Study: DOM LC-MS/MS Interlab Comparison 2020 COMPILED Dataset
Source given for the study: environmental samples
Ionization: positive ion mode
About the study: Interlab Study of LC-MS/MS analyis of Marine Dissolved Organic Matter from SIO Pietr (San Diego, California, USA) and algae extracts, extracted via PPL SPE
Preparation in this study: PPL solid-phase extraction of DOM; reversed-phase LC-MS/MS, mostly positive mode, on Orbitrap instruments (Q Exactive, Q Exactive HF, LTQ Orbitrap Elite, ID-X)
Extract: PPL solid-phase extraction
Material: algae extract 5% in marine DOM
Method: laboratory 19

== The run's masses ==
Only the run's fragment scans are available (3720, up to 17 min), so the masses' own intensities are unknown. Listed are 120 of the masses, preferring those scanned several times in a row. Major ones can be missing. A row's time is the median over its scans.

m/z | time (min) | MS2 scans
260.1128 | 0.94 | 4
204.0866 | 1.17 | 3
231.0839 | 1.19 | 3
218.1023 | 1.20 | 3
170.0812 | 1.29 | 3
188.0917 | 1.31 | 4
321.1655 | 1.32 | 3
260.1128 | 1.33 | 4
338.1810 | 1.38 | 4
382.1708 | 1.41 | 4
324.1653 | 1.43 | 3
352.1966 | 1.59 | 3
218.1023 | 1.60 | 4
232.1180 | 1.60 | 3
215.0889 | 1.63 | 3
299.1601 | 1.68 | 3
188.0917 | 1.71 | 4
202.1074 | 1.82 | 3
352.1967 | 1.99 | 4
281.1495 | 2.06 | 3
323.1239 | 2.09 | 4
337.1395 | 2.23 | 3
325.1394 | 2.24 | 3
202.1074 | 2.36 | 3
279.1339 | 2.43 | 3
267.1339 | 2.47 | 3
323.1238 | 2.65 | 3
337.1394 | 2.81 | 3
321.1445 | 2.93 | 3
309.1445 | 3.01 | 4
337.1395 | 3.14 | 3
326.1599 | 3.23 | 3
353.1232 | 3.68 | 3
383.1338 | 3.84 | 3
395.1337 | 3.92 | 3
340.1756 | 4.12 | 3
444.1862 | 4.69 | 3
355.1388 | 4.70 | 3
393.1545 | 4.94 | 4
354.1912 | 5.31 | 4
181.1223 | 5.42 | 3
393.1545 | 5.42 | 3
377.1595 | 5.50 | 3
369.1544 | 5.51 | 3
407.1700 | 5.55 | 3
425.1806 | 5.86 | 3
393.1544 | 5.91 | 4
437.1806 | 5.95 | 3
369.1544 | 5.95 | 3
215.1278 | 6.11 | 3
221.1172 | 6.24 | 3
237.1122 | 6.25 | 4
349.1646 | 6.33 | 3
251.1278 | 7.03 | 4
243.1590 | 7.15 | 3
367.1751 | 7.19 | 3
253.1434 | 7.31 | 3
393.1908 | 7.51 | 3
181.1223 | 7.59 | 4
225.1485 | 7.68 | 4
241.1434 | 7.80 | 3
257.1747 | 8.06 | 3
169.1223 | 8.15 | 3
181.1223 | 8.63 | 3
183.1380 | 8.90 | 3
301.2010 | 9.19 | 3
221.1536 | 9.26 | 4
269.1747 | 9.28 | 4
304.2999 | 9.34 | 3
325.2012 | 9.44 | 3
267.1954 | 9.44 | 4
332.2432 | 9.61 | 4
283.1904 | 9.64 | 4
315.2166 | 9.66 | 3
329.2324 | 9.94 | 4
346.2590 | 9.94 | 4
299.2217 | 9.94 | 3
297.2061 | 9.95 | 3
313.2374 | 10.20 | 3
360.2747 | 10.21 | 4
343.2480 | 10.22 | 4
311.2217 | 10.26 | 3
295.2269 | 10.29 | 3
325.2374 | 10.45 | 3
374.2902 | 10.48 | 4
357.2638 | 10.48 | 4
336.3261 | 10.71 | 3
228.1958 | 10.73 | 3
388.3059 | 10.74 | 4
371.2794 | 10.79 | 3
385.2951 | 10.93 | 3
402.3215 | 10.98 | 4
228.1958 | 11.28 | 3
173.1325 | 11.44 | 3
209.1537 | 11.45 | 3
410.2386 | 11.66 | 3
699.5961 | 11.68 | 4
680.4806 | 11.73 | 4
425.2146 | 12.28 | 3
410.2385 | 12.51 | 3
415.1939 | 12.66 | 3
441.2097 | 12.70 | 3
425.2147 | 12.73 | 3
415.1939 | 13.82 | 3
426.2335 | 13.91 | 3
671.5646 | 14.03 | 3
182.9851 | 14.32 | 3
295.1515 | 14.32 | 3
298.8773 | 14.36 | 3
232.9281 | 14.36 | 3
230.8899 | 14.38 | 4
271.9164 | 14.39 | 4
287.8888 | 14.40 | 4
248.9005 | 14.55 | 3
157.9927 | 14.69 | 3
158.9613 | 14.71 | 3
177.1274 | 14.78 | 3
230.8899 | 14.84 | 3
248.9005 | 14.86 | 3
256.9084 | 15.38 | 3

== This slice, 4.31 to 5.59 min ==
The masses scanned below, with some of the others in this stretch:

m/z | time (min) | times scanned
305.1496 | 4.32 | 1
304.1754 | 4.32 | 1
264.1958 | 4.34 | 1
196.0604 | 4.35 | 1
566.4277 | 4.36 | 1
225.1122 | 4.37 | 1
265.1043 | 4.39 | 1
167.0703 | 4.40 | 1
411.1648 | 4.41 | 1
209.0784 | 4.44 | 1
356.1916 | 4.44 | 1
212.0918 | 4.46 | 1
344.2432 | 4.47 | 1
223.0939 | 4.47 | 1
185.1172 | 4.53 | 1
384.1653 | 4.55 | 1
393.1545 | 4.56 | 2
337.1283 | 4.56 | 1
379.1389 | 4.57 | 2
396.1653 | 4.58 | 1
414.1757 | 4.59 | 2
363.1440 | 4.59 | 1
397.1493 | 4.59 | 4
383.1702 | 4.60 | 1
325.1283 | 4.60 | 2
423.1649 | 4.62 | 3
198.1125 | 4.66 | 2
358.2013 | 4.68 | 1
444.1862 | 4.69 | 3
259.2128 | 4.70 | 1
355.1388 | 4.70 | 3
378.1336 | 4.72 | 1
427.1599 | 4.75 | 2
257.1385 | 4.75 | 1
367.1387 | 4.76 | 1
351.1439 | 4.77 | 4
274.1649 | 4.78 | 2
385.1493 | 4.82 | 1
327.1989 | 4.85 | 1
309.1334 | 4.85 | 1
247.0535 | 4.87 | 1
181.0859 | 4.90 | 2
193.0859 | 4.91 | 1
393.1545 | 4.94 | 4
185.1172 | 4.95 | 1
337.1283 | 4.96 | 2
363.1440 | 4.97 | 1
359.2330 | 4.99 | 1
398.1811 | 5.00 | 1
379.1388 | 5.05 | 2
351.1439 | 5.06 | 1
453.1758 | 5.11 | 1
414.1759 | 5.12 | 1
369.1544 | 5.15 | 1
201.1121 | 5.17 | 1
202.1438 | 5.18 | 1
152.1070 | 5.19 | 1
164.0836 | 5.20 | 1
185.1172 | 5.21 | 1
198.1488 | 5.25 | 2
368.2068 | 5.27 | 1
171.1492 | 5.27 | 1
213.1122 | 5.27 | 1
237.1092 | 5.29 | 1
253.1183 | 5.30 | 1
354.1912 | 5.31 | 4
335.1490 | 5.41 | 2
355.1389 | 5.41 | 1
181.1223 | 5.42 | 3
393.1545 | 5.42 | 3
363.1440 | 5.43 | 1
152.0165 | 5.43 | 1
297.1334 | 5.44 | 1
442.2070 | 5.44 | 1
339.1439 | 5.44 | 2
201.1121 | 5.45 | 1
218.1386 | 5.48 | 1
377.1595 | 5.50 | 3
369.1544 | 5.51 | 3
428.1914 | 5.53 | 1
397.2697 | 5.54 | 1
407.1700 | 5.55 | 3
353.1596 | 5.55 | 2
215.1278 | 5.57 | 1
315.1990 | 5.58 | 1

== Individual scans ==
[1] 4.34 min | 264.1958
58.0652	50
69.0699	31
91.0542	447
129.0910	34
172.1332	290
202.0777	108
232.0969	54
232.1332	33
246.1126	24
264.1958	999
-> C16H26NO2+; most likely C16H26NO2 as [M]+. No structure assigned. Estimated probability 0.74.
Candidates for C16H26NO2 [M]+, with the chance of each:
  COC(=O)CCCCC[N+](C)(C)Cc1ccccc1 (in silico): 7%
  C[N+](C)(CCCCCCC(=O)O)Cc1ccccc1 (in silico): 4%
  something else: 89%
Peak formulas, by exact mass:
  58.0652 = C3H8N+
  69.0699 = C5H9+ (loss of C11H17NO2)
  91.0542 = C7H7+ (loss of C9H19NO2)
  129.0910 = C7H13O2+ (loss of C9H13N)
  172.1332 = C9H18NO2+ (loss of C7H8)
  264.1958 = precursor

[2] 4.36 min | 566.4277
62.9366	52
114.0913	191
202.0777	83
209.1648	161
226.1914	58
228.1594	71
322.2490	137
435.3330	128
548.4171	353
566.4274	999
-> [M+H]+ of C30H55N5O5; best candidate, uncertain: O=C1CCCCCNC(=O)CCCCCNC(=O)CCCCCNC(=O)CCCCCNC(=O)CCCCCN1. Estimated probability 0.58.
Candidates for C30H55N5O5 [M+H]+, with the chance of each:
  O=C1CCCCCNC(=O)CCCCCNC(=O)CCCCCNC(=O)CCCCCNC(=O)CCCCCN1: 58%
  something else: 42%
Peak formulas, by exact mass:
  114.0913 = C6H12NO+
  209.1648 = C12H21N2O+
  226.1914 = C12H24N3O+
  228.1594 = C12H22NO3+
  322.2490 = C18H32N3O2+
  435.3330 = C24H43N4O3+ (loss of C6H13NO2)
  548.4171 = C30H54N5O4+ (loss of H2O)
  566.4274 = precursor

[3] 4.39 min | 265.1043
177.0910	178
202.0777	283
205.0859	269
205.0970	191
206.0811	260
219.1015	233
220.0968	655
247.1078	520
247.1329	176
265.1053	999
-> The ion is C12H18NaO5+. A better scan would help confirm this.

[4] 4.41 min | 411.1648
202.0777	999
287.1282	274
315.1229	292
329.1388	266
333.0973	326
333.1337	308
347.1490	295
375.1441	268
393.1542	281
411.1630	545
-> C20H27O9+; most likely C20H26O9 as [M+H]+. No structure assigned. Estimated probability 0.86.
Peak formulas, by exact mass:
  287.1282 = C17H19O4+ (loss of C3H8O5)
  315.1229 = C18H19O5+
  329.1388 = C19H21O5+
  333.0973 = C17H17O7+
  333.1337 = C18H21O6+ (loss of C2H6O3)
  347.1490 = C19H23O6+ (loss of CH2O2 + H2O)
  375.1441 = C20H23O7+ (loss of 2 H2O)
  393.1542 = C20H25O8+ (loss of H2O)
  411.1630 = precursor

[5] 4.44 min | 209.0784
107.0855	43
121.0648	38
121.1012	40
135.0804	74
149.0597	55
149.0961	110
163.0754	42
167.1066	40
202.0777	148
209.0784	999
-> Best ion formula, uncertain: C9H14NaO4+.

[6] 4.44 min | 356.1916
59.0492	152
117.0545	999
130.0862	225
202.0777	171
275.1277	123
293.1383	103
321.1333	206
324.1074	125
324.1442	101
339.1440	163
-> The ion is C14H30NO9+. Estimated probability 0.91.
Peak formulas, by exact mass:
  59.0492 = C3H7O+
  117.0545 = C5H9O3+

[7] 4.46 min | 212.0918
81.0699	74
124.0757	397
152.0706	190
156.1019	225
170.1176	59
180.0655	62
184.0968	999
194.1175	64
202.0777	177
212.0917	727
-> The ion is C10H14NO4+. Estimated probability 0.99.
Peak formulas, by exact mass:
  81.0699 = C6H9+ (loss of C4H5NO4)
  124.0757 = C7H10NO+ (loss of C3H4O3)
  152.0706 = C8H10NO2+ (loss of C2H4O2)
  156.1019 = C8H14NO2+ (loss of C2O2)
  180.0655 = C9H10NO3+ (loss of CH4O)
  184.0968 = C9H14NO3+ (loss of CO)
  212.0917 = precursor

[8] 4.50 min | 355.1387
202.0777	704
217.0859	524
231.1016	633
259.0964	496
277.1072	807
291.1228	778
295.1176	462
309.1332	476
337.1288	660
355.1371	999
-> C17H23O8+; most likely C17H22O8 as [M+H]+. No structure assigned. Estimated probability 0.94.
Peak formulas, by exact mass:
  217.0859 = C13H13O3+ (loss of C4H10O5)
  231.1016 = C14H15O3+ (loss of C3H8O5)
  259.0964 = C15H15O4+
  277.1072 = C15H17O5+ (loss of C2H6O3)
  291.1228 = C16H19O5+ (loss of CH2O2 + H2O)
  295.1176 = C15H19O6+ (loss of C2H4O2)
  309.1332 = C16H21O6+ (loss of CH2O2)
  337.1288 = C17H21O7+ (loss of H2O)
  355.1371 = precursor

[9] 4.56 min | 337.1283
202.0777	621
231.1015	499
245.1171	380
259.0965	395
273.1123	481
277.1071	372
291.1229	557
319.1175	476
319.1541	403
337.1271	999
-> The ion is C17H21O7+. Estimated probability 0.99.
Peak formulas, by exact mass:
  231.1015 = C14H15O3+ (loss of C3H6O4)
  245.1171 = C15H17O3+ (loss of C2H4O4)
  259.0965 = C15H15O4+ (loss of C2H6O3)
  273.1123 = C16H17O4+ (loss of CH2O2 + H2O)
  277.1071 = C15H17O5+ (loss of C2H4O2)
  291.1229 = C16H19O5+ (loss of CH2O2)
  319.1175 = C17H19O6+ (loss of H2O)
  337.1271 = precursor

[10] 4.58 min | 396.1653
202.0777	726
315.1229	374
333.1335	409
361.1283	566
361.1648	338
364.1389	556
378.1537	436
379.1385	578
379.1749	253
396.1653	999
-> The ion is C19H26NO8+. Estimated probability 0.97.
Peak formulas, by exact mass:
  315.1229 = C18H19O5+
  333.1335 = C18H21O6+ (loss of CH5NO2)
  361.1283 = C19H21O7+ (loss of H2O + NH3)
  364.1389 = C18H22NO7+ (loss of CH4O)
  378.1537 = C19H24NO7+ (loss of H2O)
  379.1385 = C19H23O8+ (loss of NH3)
  396.1653 = precursor

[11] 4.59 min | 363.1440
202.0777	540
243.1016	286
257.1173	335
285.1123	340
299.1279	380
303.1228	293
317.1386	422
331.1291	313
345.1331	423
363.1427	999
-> The ion is C19H23O7+. Estimated probability 1.00.
Peak formulas, by exact mass:
  243.1016 = C15H15O3+ (loss of C4H8O4)
  257.1173 = C16H17O3+ (loss of C3H6O4)
  285.1123 = C17H17O4+ (loss of C2H6O3)
  299.1279 = C18H19O4+ (loss of CH2O2 + H2O)
  303.1228 = C17H19O5+ (loss of C2H4O2)
  317.1386 = C18H21O5+ (loss of CH2O2)
  345.1331 = C19H21O6+ (loss of H2O)
  363.1427 = precursor

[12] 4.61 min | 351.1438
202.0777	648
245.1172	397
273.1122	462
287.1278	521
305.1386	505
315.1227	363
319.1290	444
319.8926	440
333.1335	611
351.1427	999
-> The ion is C18H23O7+. Estimated probability 1.00.
Peak formulas, by exact mass:
  245.1172 = C15H17O3+ (loss of C3H6O4)
  273.1122 = C16H17O4+ (loss of C2H6O3)
  287.1278 = C17H19O4+ (loss of CH2O2 + H2O)
  305.1386 = C17H21O5+ (loss of CH2O2)
  315.1227 = C18H19O5+ (loss of 2 H2O)
  333.1335 = C18H21O6+ (loss of H2O)
  351.1427 = precursor

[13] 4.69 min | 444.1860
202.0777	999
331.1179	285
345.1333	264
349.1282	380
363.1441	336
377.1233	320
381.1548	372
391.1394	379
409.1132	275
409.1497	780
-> The ion is C20H30NO10+. Estimated probability 0.99.
Peak formulas, by exact mass:
  331.1179 = C18H19O6+
  345.1333 = C19H21O6+
  349.1282 = C18H21O7+
  363.1441 = C19H23O7+
  377.1233 = C19H21O8+
  381.1548 = C19H25O8+ (loss of CH5NO2)
  391.1394 = C20H23O8+ (loss of 2 H2O + NH3)
  409.1497 = C20H25O9+ (loss of H2O + NH3)

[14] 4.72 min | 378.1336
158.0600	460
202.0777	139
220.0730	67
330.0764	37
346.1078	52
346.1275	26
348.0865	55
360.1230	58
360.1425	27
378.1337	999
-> The ion is C22H20NO5+. Estimated probability 0.97.
Peak formulas, by exact mass:
  158.0600 = C10H8NO+
  220.0730 = C12H12O4+•
  330.0764 = C20H12NO4+
  346.1078 = C21H16NO4+ (loss of CH4O)
  348.0865 = C20H14NO5+ (loss of C2H6)
  360.1230 = C22H18NO4+ (loss of H2O)
  378.1337 = precursor

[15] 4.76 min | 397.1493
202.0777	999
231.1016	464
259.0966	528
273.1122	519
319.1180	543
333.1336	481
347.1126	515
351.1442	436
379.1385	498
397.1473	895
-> C19H25O9+; most likely C19H24O9 as [M+H]+. No structure assigned. Estimated probability 0.94.
Peak formulas, by exact mass:
  231.1016 = C14H15O3+ (loss of C5H10O6)
  259.0966 = C15H15O4+ (loss of C4H10O5)
  273.1122 = C16H17O4+ (loss of C3H8O5)
  319.1180 = C17H19O6+ (loss of C2H6O3)
  333.1336 = C18H21O6+ (loss of CH2O2 + H2O)
  347.1126 = C18H19O7+
  351.1442 = C18H23O7+ (loss of CH2O2)
  379.1385 = C19H23O8+ (loss of H2O)
  397.1473 = precursor

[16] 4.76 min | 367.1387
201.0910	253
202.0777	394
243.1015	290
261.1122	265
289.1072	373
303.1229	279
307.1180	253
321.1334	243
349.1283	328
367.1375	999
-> The ion is C18H23O8+. Estimated probability 1.00.
Peak formulas, by exact mass:
  201.0910 = C13H13O2+ (loss of C5H10O6)
  243.1015 = C15H15O3+ (loss of C3H8O5)
  261.1122 = C15H17O4+ (loss of C3H6O4)
  289.1072 = C16H17O5+ (loss of C2H6O3)
  303.1229 = C17H19O5+ (loss of CH2O2 + H2O)
  307.1180 = C16H19O6+ (loss of C2H4O2)
  321.1334 = C17H21O6+ (loss of CH2O2)
  349.1283 = C18H21O7+ (loss of H2O)
  367.1375 = precursor

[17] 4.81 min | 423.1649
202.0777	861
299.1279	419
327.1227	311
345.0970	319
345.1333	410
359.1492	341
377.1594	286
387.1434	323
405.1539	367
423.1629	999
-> C21H27O9+; most likely C21H26O9 as [M+H]+. No structure assigned. Estimated probability 0.87.
Peak formulas, by exact mass:
  299.1279 = C18H19O4+ (loss of C3H8O5)
  327.1227 = C19H19O5+
  345.0970 = C18H17O7+
  345.1333 = C19H21O6+ (loss of C2H6O3)
  359.1492 = C20H23O6+ (loss of CH2O2 + H2O)
  377.1594 = C20H25O7+ (loss of CH2O2)
  387.1434 = C21H23O7+ (loss of 2 H2O)
  405.1539 = C21H25O8+ (loss of H2O)
  423.1629 = precursor

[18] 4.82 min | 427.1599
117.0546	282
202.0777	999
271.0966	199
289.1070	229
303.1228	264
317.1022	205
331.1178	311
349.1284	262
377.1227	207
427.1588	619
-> The ion is C20H27O10+. Estimated probability 0.97.
Peak formulas, by exact mass:
  117.0546 = C5H9O3+
  289.1070 = C16H17O5+ (loss of C4H10O5)
  303.1228 = C17H19O5+ (loss of C3H8O5)
  317.1022 = C17H17O6+
  331.1178 = C18H19O6+
  349.1284 = C18H21O7+ (loss of C2H6O3)
  377.1227 = C19H21O8+
  427.1588 = precursor

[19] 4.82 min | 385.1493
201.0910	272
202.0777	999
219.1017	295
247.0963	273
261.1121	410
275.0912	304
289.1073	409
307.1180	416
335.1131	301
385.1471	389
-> C18H25O9+; most likely C18H24O9 as [M+H]+. No structure assigned. Estimated probability 0.83.
Peak formulas, by exact mass:
  201.0910 = C13H13O2+ (loss of C5H12O7)
  219.1017 = C13H15O3+ (loss of C5H10O6)
  247.0963 = C14H15O4+ (loss of C4H10O5)
  261.1121 = C15H17O4+ (loss of C3H8O5)
  275.0912 = C15H15O5+
  289.1073 = C16H17O5+
  307.1180 = C16H19O6+ (loss of C2H6O3)
  335.1131 = C17H19O7+
  385.1471 = precursor

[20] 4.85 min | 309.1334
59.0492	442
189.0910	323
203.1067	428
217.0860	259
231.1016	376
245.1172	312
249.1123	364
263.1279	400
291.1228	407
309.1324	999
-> The ion is C16H21O6+. Estimated probability 0.99.
Peak formulas, by exact mass:
  59.0492 = C3H7O+
  189.0910 = C12H13O2+ (loss of C4H8O4)
  203.1067 = C13H15O2+ (loss of C3H6O4)
  217.0860 = C13H13O3+ (loss of C3H8O3)
  231.1016 = C14H15O3+ (loss of C2H6O3)
  245.1172 = C15H17O3+ (loss of CH2O2 + H2O)
  249.1123 = C14H17O4+ (loss of C2H4O2)
  263.1279 = C15H19O4+ (loss of CH2O2)
  291.1228 = C16H19O5+ (loss of H2O)
  309.1324 = precursor

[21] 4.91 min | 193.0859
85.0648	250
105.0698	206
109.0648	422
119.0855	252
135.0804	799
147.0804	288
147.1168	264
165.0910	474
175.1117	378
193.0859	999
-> The ion is C11H13O3+. Estimated probability 1.00.
Peak formulas, by exact mass:
  85.0648 = C5H9O+ (loss of C6H4O2)
  105.0698 = C8H9+ (loss of C3H4O3)
  109.0648 = C7H9O+ (loss of C4H4O2)
  119.0855 = C9H11+ (loss of C2H2O3)
  135.0804 = C9H11O+ (loss of C2H2O2)
  147.0804 = C10H11O+ (loss of CH2O2)
  165.0910 = C10H13O2+ (loss of CO)
  193.0859 = precursor

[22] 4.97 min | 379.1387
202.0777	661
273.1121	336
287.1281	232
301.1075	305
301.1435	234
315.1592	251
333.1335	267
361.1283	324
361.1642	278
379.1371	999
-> The ion is C19H23O8+. Estimated probability 1.00.
Peak formulas, by exact mass:
  273.1121 = C16H17O4+ (loss of C3H6O4)
  287.1281 = C17H19O4+ (loss of C2H4O4)
  301.1075 = C17H17O5+ (loss of C2H6O3)
  301.1435 = C18H21O4+ (loss of CH2O4)
  333.1335 = C18H21O6+ (loss of CH2O2)
  361.1283 = C19H21O7+ (loss of H2O)
  379.1371 = precursor

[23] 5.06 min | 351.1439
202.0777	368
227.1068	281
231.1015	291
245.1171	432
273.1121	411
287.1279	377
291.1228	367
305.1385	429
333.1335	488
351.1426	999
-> The ion is C18H23O7+. Estimated probability 1.00.
Peak formulas, by exact mass:
  227.1068 = C15H15O2+ (loss of C3H8O5)
  231.1015 = C14H15O3+ (loss of C4H8O4)
  245.1171 = C15H17O3+ (loss of C3H6O4)
  273.1121 = C16H17O4+ (loss of C2H6O3)
  287.1279 = C17H19O4+ (loss of CH2O2 + H2O)
  291.1228 = C16H19O5+ (loss of C2H4O2)
  305.1385 = C17H21O5+ (loss of CH2O2)
  333.1335 = C18H21O6+ (loss of H2O)
  351.1426 = precursor

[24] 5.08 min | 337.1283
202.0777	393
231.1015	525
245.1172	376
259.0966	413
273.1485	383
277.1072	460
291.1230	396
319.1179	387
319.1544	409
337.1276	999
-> Best ion formula, uncertain: C17H21O7+. Estimated probability 0.81.
Peak formulas, by exact mass:
  231.1015 = C14H15O3+ (loss of C3H6O4)
  245.1172 = C15H17O3+ (loss of C2H4O4)
  259.0966 = C15H15O4+ (loss of C2H6O3)
  277.1072 = C15H17O5+ (loss of C2H4O2)
  291.1230 = C16H19O5+ (loss of CH2O2)
  319.1179 = C17H19O6+ (loss of H2O)
  337.1276 = precursor

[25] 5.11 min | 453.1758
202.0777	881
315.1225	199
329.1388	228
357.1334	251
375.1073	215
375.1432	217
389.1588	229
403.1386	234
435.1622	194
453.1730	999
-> The ion is C22H29O10+. Estimated probability 0.93.
Peak formulas, by exact mass:
  315.1225 = C18H19O5+ (loss of C4H10O5)
  329.1388 = C19H21O5+ (loss of C3H8O5)
  357.1334 = C20H21O6+
  375.1073 = C19H19O8+
  375.1432 = C20H23O7+ (loss of C2H6O3)
  389.1588 = C21H25O7+ (loss of CH2O2 + H2O)
  403.1386 = C21H23O8+
  453.1730 = precursor

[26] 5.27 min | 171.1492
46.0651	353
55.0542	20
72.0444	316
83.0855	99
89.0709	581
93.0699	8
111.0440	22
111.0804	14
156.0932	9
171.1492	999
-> Best structure, with high confidence: 3-Cyclohexyl-1,1-dimethylurea, CN(C)C(=O)NC1CCCCC1 (C9H18N2O, [M+H]+). Estimated probability 0.91. Likely class: Organic carbonic acids and derivatives.
Candidates for C9H18N2O [M+H]+, with the chance of each:
  3-Cyclohexyl-1,1-dimethylurea, CN(C)C(=O)NC1CCCCC1: 91%
  something else: 9%
Peak formulas, by exact mass:
  46.0651 = C2H8N+ (loss of C7H11NO)
  72.0444 = C3H6NO+ (loss of C6H13N)
  83.0855 = C6H11+ (piece *C1CCCCC1)
  89.0709 = C3H9N2O+ (loss of C6H10)
  171.1492 = precursor

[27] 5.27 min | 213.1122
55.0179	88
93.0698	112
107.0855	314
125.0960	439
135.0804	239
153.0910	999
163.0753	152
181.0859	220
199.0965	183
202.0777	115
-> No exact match. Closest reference: Papyracillic acid A, C=C1C(C)C(C)(O)OC12OC(=O)C=C2OC ([M+H]+ 227.0914), shifted by -13.9793 (+H2 -O). Likely C11H16O4, observed as [M+H]+. The scaffold is a hypothesis.
Peak formulas, by exact mass:
  55.0179 = C3H3O+ (loss of C8H14O3)
  93.0698 = C7H9+ (loss of C4H8O4)
  107.0855 = C8H11+ (loss of C3H6O4)
  125.0960 = C8H13O+ (loss of C3H4O3)
  135.0804 = C9H11O+ (loss of C2H6O3)
  153.0910 = C9H13O2+ (loss of C2H4O2)
  163.0753 = C10H11O2+
  181.0859 = C10H13O3+ (loss of CH4O)

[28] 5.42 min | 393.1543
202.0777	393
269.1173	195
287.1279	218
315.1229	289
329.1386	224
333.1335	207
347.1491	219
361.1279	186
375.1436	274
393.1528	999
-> The ion is C20H25O8+. Estimated probability 1.00.
Peak formulas, by exact mass:
  269.1173 = C17H17O3+ (loss of C3H8O5)
  287.1279 = C17H19O4+ (loss of C3H6O4)
  315.1229 = C18H19O5+ (loss of C2H6O3)
  329.1386 = C19H21O5+ (loss of CH2O2 + H2O)
  333.1335 = C18H21O6+ (loss of C2H4O2)
  347.1491 = C19H23O6+ (loss of CH2O2)
  361.1279 = C19H21O7+ (loss of CH4O)
  375.1436 = C20H23O7+ (loss of H2O)
  393.1528 = precursor

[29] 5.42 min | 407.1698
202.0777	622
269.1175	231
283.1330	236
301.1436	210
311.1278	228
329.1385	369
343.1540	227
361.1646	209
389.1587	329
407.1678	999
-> The ion is C21H27O8+. Estimated probability 0.99.
Peak formulas, by exact mass:
  269.1175 = C17H17O3+ (loss of C4H10O5)
  283.1330 = C18H19O3+ (loss of C3H8O5)
  301.1436 = C18H21O4+ (loss of C3H6O4)
  311.1278 = C19H19O4+
  329.1385 = C19H21O5+ (loss of C2H6O3)
  343.1540 = C20H23O5+ (loss of CH2O2 + H2O)
  361.1646 = C20H25O6+ (loss of CH2O2)
  389.1587 = C21H25O7+ (loss of H2O)
  407.1678 = precursor

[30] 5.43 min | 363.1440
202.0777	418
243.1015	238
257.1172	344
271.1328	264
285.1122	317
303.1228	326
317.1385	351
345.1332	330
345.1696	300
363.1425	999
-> The ion is C19H23O7+. Estimated probability 1.00.
Peak formulas, by exact mass:
  243.1015 = C15H15O3+ (loss of C4H8O4)
  257.1172 = C16H17O3+ (loss of C3H6O4)
  271.1328 = C17H19O3+ (loss of C2H4O4)
  285.1122 = C17H17O4+ (loss of C2H6O3)
  303.1228 = C17H19O5+ (loss of C2H4O2)
  317.1385 = C18H21O5+ (loss of CH2O2)
  345.1332 = C19H21O6+ (loss of H2O)
  363.1425 = precursor

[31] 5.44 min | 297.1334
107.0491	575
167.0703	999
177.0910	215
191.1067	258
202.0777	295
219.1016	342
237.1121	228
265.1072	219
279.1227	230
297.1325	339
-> C15H21O6+; most likely C15H20O6 as [M+H]+. No structure assigned. Estimated probability 0.76.
Peak formulas, by exact mass:
  107.0491 = C7H7O+ (loss of C8H14O5)
  167.0703 = C9H11O3+ (loss of C6H10O3)
  177.0910 = C11H13O2+ (loss of C4H8O4)
  191.1067 = C12H15O2+ (loss of C3H6O4)
  219.1016 = C13H15O3+ (loss of C2H6O3)
  237.1121 = C13H17O4+ (loss of C2H4O2)
  265.1072 = C14H17O5+ (loss of CH4O)
  279.1227 = C15H19O5+ (loss of H2O)
  297.1325 = precursor

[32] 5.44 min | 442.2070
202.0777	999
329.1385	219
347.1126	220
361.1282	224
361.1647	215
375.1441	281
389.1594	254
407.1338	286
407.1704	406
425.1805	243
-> C21H32NO9+; most likely C21H28O9 as [M+NH4]+. No structure assigned. Estimated probability 0.95.
Peak formulas, by exact mass:
  329.1385 = C19H21O5+
  347.1126 = C18H19O7+
  361.1282 = C19H21O7+
  361.1647 = C20H25O6+
  375.1441 = C20H23O7+
  389.1594 = C21H25O7+ (loss of 2 H2O + NH3)
  407.1704 = C21H27O8+ (loss of H2O + NH3)
  425.1805 = C21H29O9+ (loss of NH3)

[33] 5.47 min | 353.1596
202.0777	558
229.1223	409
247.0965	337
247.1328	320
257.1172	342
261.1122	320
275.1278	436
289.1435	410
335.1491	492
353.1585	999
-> C18H25O7+; most likely C18H24O7 as [M+H]+. No structure assigned. Estimated probability 0.95.
Peak formulas, by exact mass:
  229.1223 = C15H17O2+ (loss of C3H8O5)
  247.0965 = C14H15O4+ (loss of C4H10O3)
  247.1328 = C15H19O3+ (loss of C3H6O4)
  257.1172 = C16H17O3+
  261.1122 = C15H17O4+ (loss of C3H8O3)
  275.1278 = C16H19O4+ (loss of C2H6O3)
  289.1435 = C17H21O4+ (loss of CH2O2 + H2O)
  335.1491 = C18H23O6+ (loss of H2O)
  353.1585 = precursor

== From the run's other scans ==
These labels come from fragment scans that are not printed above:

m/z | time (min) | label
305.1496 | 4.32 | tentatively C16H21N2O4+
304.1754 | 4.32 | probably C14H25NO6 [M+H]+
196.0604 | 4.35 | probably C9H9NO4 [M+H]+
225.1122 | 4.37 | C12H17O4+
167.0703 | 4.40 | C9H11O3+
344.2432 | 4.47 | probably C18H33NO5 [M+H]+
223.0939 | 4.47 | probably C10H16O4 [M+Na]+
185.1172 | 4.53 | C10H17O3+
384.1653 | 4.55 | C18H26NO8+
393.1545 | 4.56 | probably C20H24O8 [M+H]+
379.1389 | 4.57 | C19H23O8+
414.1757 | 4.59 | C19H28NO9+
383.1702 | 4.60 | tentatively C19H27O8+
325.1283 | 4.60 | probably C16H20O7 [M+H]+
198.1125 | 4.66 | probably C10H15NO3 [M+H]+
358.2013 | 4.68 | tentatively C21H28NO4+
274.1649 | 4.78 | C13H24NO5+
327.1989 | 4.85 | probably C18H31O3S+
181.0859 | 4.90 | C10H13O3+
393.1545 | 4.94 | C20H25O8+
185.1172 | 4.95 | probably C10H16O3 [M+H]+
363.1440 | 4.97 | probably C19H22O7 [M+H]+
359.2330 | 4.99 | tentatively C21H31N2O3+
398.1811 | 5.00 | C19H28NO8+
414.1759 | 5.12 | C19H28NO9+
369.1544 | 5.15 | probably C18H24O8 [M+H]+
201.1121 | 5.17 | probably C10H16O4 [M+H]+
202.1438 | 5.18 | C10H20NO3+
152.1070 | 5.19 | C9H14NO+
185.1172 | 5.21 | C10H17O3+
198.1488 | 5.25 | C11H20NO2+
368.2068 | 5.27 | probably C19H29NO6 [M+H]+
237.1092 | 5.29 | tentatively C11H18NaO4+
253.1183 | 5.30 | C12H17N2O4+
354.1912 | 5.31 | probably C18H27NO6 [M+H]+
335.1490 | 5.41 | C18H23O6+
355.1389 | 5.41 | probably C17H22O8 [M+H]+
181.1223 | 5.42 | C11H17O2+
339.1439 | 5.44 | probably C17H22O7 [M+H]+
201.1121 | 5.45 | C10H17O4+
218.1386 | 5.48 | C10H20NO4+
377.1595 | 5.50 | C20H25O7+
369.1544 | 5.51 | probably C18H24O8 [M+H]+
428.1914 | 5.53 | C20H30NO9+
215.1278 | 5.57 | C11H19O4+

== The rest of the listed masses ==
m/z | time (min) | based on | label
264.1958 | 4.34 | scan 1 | probably C16H26NO2 [M]+
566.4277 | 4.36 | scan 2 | tentatively O=C1CCCCCNC(=O)CCCCCNC(=O)CCCCCNC(=O)CCCCCNC(=O)CCCCCN1, C30H55N5O5 [M+H]+, usually a lab contaminant
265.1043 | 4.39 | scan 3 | probably C12H18NaO5+
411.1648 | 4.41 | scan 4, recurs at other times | probably C20H26O9 [M+H]+ (perhaps background, or a peak's tail)
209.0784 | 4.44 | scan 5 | tentatively C9H14NaO4+
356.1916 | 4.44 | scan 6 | C14H30NO9+
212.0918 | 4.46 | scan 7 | C10H14NO4+
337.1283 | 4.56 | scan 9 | C17H21O7+
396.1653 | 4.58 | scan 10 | C19H26NO8+
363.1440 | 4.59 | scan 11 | C19H23O7+
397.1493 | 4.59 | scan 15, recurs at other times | probably C19H24O9 [M+H]+ (perhaps background, or a peak's tail)
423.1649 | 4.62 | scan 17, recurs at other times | probably C21H26O9 [M+H]+ (perhaps background, or a peak's tail)
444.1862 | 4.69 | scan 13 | C20H30NO10+
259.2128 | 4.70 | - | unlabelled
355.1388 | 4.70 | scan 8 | probably C17H22O8 [M+H]+
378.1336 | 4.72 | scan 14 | C22H20NO5+
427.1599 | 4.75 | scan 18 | C20H27O10+
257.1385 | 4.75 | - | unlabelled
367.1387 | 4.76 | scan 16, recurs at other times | C18H23O8+ (perhaps background, or a peak's tail)
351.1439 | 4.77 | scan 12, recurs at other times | C18H23O7+ (perhaps background, or a peak's tail)
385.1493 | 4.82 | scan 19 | probably C18H24O9 [M+H]+
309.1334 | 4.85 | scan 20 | C16H21O6+
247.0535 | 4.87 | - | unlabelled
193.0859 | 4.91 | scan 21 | C11H13O3+
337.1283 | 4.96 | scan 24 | tentatively C17H21O7+
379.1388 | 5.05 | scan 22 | C19H23O8+
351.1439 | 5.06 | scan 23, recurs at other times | C18H23O7+ (perhaps background, or a peak's tail)
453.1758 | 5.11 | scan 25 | C22H29O10+
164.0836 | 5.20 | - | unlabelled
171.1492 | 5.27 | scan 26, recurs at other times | 3-Cyclohexyl-1,1-dimethylurea, C9H18N2O [M+H]+ (perhaps background, or a peak's tail)
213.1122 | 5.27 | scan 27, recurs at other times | probably C11H16O4 [M+H]+ (perhaps background, or a peak's tail)
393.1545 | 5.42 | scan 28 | C20H25O8+
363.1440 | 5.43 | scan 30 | C19H23O7+
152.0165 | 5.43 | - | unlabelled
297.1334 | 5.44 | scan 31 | probably C15H20O6 [M+H]+
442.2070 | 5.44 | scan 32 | probably C21H28O9 [M+NH4]+
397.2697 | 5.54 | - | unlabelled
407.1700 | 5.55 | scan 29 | C21H27O8+
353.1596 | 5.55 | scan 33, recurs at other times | probably C18H24O7 [M+H]+ (perhaps background, or a peak's tail)
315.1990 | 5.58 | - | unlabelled